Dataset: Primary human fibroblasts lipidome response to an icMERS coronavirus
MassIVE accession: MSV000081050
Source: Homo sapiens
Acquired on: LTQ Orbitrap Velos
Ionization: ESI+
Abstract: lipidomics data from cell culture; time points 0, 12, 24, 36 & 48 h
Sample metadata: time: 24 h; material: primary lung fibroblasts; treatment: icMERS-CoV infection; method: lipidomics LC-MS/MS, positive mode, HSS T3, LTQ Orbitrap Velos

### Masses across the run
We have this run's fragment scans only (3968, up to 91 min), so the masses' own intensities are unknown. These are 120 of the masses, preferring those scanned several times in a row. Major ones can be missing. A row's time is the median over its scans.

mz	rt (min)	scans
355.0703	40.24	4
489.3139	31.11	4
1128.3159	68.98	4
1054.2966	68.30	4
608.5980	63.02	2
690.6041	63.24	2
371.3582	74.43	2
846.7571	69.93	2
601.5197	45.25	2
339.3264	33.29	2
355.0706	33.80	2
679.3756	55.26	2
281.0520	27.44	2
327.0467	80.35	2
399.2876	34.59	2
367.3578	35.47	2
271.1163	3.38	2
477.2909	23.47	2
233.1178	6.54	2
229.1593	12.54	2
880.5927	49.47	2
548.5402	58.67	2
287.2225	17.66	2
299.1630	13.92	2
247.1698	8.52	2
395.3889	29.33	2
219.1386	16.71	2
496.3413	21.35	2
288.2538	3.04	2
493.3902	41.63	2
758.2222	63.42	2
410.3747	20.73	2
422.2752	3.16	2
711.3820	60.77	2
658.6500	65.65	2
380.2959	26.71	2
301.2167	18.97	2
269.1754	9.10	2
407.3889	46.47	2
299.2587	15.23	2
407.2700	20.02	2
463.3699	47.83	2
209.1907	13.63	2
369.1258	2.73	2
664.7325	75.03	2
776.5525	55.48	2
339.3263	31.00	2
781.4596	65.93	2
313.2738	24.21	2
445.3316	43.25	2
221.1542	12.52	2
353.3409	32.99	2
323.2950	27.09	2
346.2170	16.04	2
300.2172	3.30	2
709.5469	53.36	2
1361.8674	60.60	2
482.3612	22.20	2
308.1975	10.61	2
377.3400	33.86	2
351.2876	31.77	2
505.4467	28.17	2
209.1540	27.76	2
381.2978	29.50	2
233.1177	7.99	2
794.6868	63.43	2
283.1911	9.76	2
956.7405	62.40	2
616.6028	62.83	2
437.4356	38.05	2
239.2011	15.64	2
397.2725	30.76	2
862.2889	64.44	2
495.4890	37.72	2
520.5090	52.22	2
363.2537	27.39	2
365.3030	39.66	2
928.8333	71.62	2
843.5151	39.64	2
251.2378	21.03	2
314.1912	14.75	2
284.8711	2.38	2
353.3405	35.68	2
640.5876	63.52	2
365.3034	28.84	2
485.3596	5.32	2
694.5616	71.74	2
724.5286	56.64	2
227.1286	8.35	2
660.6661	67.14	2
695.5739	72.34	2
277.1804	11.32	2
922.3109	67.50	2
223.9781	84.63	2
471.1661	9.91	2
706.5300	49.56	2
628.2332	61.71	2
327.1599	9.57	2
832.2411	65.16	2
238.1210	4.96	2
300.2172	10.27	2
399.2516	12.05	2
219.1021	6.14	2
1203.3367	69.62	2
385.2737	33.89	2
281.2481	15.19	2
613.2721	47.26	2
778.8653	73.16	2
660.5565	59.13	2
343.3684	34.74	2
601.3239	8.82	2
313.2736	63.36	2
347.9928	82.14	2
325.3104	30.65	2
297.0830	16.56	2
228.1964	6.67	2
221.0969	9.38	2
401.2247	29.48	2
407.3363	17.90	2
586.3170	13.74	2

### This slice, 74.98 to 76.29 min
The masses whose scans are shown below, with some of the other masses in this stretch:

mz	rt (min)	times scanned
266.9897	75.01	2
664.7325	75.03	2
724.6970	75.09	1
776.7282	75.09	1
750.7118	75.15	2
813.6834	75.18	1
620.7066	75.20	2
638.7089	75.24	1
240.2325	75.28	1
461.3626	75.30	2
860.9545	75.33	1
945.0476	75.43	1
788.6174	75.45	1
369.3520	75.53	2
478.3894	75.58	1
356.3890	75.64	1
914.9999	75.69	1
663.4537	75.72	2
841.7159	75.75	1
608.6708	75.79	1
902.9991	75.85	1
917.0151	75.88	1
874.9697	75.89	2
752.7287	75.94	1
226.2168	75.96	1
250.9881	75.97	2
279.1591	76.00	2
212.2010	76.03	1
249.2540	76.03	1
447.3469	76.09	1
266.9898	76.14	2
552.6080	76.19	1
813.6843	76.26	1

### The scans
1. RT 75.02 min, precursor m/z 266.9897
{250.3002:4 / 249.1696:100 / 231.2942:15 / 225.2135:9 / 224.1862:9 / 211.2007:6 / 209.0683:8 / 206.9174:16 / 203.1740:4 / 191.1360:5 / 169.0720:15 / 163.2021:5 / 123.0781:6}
Likely inorganic or metal-containing ion. This scan alone may not settle the call.

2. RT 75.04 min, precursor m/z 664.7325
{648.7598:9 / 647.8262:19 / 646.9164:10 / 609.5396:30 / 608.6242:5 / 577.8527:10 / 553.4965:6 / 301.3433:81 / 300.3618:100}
Likely inorganic or metal-containing ion.

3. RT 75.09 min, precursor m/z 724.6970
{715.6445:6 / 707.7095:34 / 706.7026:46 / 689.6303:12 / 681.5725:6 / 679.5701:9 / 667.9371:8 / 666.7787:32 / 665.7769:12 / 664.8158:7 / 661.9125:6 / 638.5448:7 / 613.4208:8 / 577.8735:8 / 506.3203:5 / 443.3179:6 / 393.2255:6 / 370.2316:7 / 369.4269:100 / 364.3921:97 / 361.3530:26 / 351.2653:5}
Ion formula probably C49H90NO2+. Some main peaks are unassigned, so the spectrum may be mixed.

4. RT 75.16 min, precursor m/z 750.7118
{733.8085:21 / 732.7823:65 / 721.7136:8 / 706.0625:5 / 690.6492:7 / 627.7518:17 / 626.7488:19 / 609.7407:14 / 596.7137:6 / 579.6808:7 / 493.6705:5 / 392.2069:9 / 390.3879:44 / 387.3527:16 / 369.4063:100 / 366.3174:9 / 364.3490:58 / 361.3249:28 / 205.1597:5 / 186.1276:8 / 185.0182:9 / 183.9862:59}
Ion formula probably C51H92NO2+. This scan alone may not settle the call. Some main peaks are unassigned, so the spectrum may be mixed.

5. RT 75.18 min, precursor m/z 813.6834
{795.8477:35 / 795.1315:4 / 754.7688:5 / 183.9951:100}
Ion formula probably C47H94N2O6P+. This scan alone may not settle the call.

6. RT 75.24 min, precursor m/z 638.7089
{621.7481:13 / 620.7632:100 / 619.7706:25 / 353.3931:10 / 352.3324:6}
Likely inorganic or metal-containing ion.

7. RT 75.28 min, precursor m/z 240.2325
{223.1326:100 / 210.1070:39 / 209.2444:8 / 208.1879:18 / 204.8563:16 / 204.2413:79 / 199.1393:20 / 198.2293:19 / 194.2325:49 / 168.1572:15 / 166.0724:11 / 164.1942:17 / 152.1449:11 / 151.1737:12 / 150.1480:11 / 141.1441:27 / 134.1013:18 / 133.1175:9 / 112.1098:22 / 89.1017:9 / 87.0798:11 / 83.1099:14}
Ion formula probably C15H30NO+. This scan alone may not settle the call. Some main peaks are unassigned, so the spectrum may be mixed.

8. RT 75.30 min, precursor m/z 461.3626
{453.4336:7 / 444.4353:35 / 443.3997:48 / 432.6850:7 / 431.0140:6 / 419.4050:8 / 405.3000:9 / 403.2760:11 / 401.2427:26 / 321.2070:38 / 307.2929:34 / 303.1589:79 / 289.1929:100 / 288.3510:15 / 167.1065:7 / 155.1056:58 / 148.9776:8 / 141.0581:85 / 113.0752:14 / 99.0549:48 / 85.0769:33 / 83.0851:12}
Ion formula probably C29H49O4+. Some main peaks are unassigned, so the spectrum may be mixed.

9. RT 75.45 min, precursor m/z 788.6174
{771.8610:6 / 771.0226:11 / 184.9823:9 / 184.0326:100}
Ion formula probably C44H87NO8P+.

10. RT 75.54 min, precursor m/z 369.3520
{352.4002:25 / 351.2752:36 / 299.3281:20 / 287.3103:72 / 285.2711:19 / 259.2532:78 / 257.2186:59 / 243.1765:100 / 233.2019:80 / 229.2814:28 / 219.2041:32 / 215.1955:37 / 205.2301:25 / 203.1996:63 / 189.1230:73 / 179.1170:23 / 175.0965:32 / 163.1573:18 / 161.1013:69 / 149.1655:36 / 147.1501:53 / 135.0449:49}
Composition C27H45+; not identified further. This scan alone may not settle the call. Some main peaks are unassigned, so the spectrum may be mixed.

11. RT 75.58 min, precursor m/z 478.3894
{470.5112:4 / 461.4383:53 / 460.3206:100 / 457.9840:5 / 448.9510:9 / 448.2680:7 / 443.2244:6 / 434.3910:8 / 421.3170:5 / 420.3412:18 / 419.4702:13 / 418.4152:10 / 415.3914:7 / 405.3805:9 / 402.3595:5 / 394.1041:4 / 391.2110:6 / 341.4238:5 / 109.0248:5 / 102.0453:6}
Ion formula probably C29H52NO4+. Some main peaks are unassigned, so the spectrum may be mixed.

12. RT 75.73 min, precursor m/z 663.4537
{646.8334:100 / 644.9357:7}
Composition C42H64O4P+; not identified further. This scan alone may not settle the call. Some main peaks are unassigned, so the spectrum may be mixed.

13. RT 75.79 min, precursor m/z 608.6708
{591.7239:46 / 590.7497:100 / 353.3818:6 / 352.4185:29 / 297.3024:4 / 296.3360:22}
Ion formula probably C41H86NO+. This scan alone may not settle the call.

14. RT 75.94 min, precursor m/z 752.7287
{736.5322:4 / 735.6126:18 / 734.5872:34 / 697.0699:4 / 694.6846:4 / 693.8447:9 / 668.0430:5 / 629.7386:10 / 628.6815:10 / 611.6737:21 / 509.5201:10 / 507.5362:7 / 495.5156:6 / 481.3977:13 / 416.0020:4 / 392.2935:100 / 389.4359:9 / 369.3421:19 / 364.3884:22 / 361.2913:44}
Ion formula probably C51H94NO2+.

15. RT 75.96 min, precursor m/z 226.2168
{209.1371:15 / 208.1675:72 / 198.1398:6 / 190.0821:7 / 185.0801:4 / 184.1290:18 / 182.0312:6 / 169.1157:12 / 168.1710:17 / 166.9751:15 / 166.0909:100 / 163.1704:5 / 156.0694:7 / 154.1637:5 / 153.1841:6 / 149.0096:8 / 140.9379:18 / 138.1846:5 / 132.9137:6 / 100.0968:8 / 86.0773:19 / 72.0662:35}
Composition C14H28NO+; not identified further. This scan alone may not settle the call. Some main peaks are unassigned, so the spectrum may be mixed.

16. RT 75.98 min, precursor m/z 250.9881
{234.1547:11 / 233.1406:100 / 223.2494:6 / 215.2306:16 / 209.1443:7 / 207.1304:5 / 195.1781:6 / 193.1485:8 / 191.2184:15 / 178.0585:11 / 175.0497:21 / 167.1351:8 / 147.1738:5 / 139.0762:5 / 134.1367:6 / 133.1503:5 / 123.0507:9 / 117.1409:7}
Likely inorganic or metal-containing ion. This scan alone may not settle the call.

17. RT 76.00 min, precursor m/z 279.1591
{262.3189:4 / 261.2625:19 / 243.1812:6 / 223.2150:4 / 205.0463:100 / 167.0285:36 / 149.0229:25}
Ion formula probably C16H23O4+. Some main peaks are unassigned, so the spectrum may be mixed.

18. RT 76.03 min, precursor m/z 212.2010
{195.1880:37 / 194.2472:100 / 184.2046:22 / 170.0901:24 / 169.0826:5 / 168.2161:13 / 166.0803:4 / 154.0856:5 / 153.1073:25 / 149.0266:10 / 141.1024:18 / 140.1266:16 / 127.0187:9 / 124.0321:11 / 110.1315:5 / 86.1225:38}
Ion formula probably C13H26NO+. This scan alone may not settle the call. Some main peaks are unassigned, so the spectrum may be mixed.

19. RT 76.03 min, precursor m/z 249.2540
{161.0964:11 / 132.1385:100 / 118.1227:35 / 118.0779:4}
Small ions: 132.1385 C7H18NO+, 118.1227 C6H16NO+.

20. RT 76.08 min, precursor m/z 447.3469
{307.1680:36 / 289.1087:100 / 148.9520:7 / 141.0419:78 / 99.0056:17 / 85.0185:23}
Ion formula probably C28H47O4+. This scan alone may not settle the call. Some main peaks are unassigned, so the spectrum may be mixed.

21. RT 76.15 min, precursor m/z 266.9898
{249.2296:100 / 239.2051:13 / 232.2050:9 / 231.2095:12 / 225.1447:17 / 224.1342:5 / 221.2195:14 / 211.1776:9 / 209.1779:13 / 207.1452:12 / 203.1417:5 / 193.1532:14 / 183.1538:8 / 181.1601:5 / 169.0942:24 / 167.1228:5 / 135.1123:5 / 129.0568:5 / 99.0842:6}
Likely inorganic or metal-containing ion. This scan alone may not settle the call.

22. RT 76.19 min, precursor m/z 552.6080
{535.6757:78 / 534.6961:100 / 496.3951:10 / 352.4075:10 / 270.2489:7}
Ion formula probably C37H78NO+.

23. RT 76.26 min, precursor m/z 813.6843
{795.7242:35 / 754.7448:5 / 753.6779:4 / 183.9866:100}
Composition C47H94N2O6P+; not identified further. This scan alone may not settle the call.

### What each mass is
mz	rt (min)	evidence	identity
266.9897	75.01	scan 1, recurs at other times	probably an inorganic or metal-containing ion (perhaps background, or a peak's tail)
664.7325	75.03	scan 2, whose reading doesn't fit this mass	unknown
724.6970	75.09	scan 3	tentatively C49H90NO2+ (the spectrum may be mixed)
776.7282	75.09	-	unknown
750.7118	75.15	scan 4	tentatively C51H92NO2+ (the spectrum may be mixed)
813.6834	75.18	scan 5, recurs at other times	tentatively C47H94N2O6P+ (perhaps background, or a peak's tail)
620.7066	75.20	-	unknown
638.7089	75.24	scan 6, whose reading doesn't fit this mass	unknown
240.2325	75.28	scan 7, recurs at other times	tentatively C15H30NO+ (the spectrum may be mixed) (perhaps background, or a peak's tail)
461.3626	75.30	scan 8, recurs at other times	tentatively C29H49O4+ (the spectrum may be mixed) (perhaps background, or a peak's tail)
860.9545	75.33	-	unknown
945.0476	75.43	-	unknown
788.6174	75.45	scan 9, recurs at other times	tentatively C44H87NO8P+ (perhaps background, or a peak's tail)
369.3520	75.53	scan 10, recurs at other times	probably C27H45+ (the spectrum may be mixed) (perhaps background, or a peak's tail)
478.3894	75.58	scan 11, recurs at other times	tentatively C29H52NO4+ (the spectrum may be mixed) (perhaps background, or a peak's tail)
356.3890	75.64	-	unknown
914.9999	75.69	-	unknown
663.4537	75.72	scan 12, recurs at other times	probably C42H64O4P+ (the spectrum may be mixed) (perhaps background, or a peak's tail)
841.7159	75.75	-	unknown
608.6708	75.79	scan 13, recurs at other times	tentatively C41H86NO+ (perhaps background, or a peak's tail)
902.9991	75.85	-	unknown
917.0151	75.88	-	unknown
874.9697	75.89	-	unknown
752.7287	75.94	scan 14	tentatively C51H94NO2+
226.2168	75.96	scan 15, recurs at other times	probably C14H28NO+ (the spectrum may be mixed) (perhaps background, or a peak's tail)
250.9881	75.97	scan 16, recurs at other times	probably an inorganic or metal-containing ion (perhaps background, or a peak's tail)
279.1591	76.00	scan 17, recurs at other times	tentatively C16H23O4+ (the spectrum may be mixed) (perhaps background, or a peak's tail)
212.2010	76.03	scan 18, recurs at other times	tentatively C13H26NO+ (the spectrum may be mixed) (perhaps background, or a peak's tail)
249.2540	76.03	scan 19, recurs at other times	unknown (perhaps background, or a peak's tail)
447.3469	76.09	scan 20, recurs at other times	tentatively C28H47O4+ (the spectrum may be mixed) (perhaps background, or a peak's tail)
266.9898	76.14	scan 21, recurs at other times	probably an inorganic or metal-containing ion (perhaps background, or a peak's tail)
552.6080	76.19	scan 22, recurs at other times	tentatively C37H78NO+ (perhaps background, or a peak's tail)
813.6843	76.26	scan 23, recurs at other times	probably C47H94N2O6P+ (perhaps background, or a peak's tail)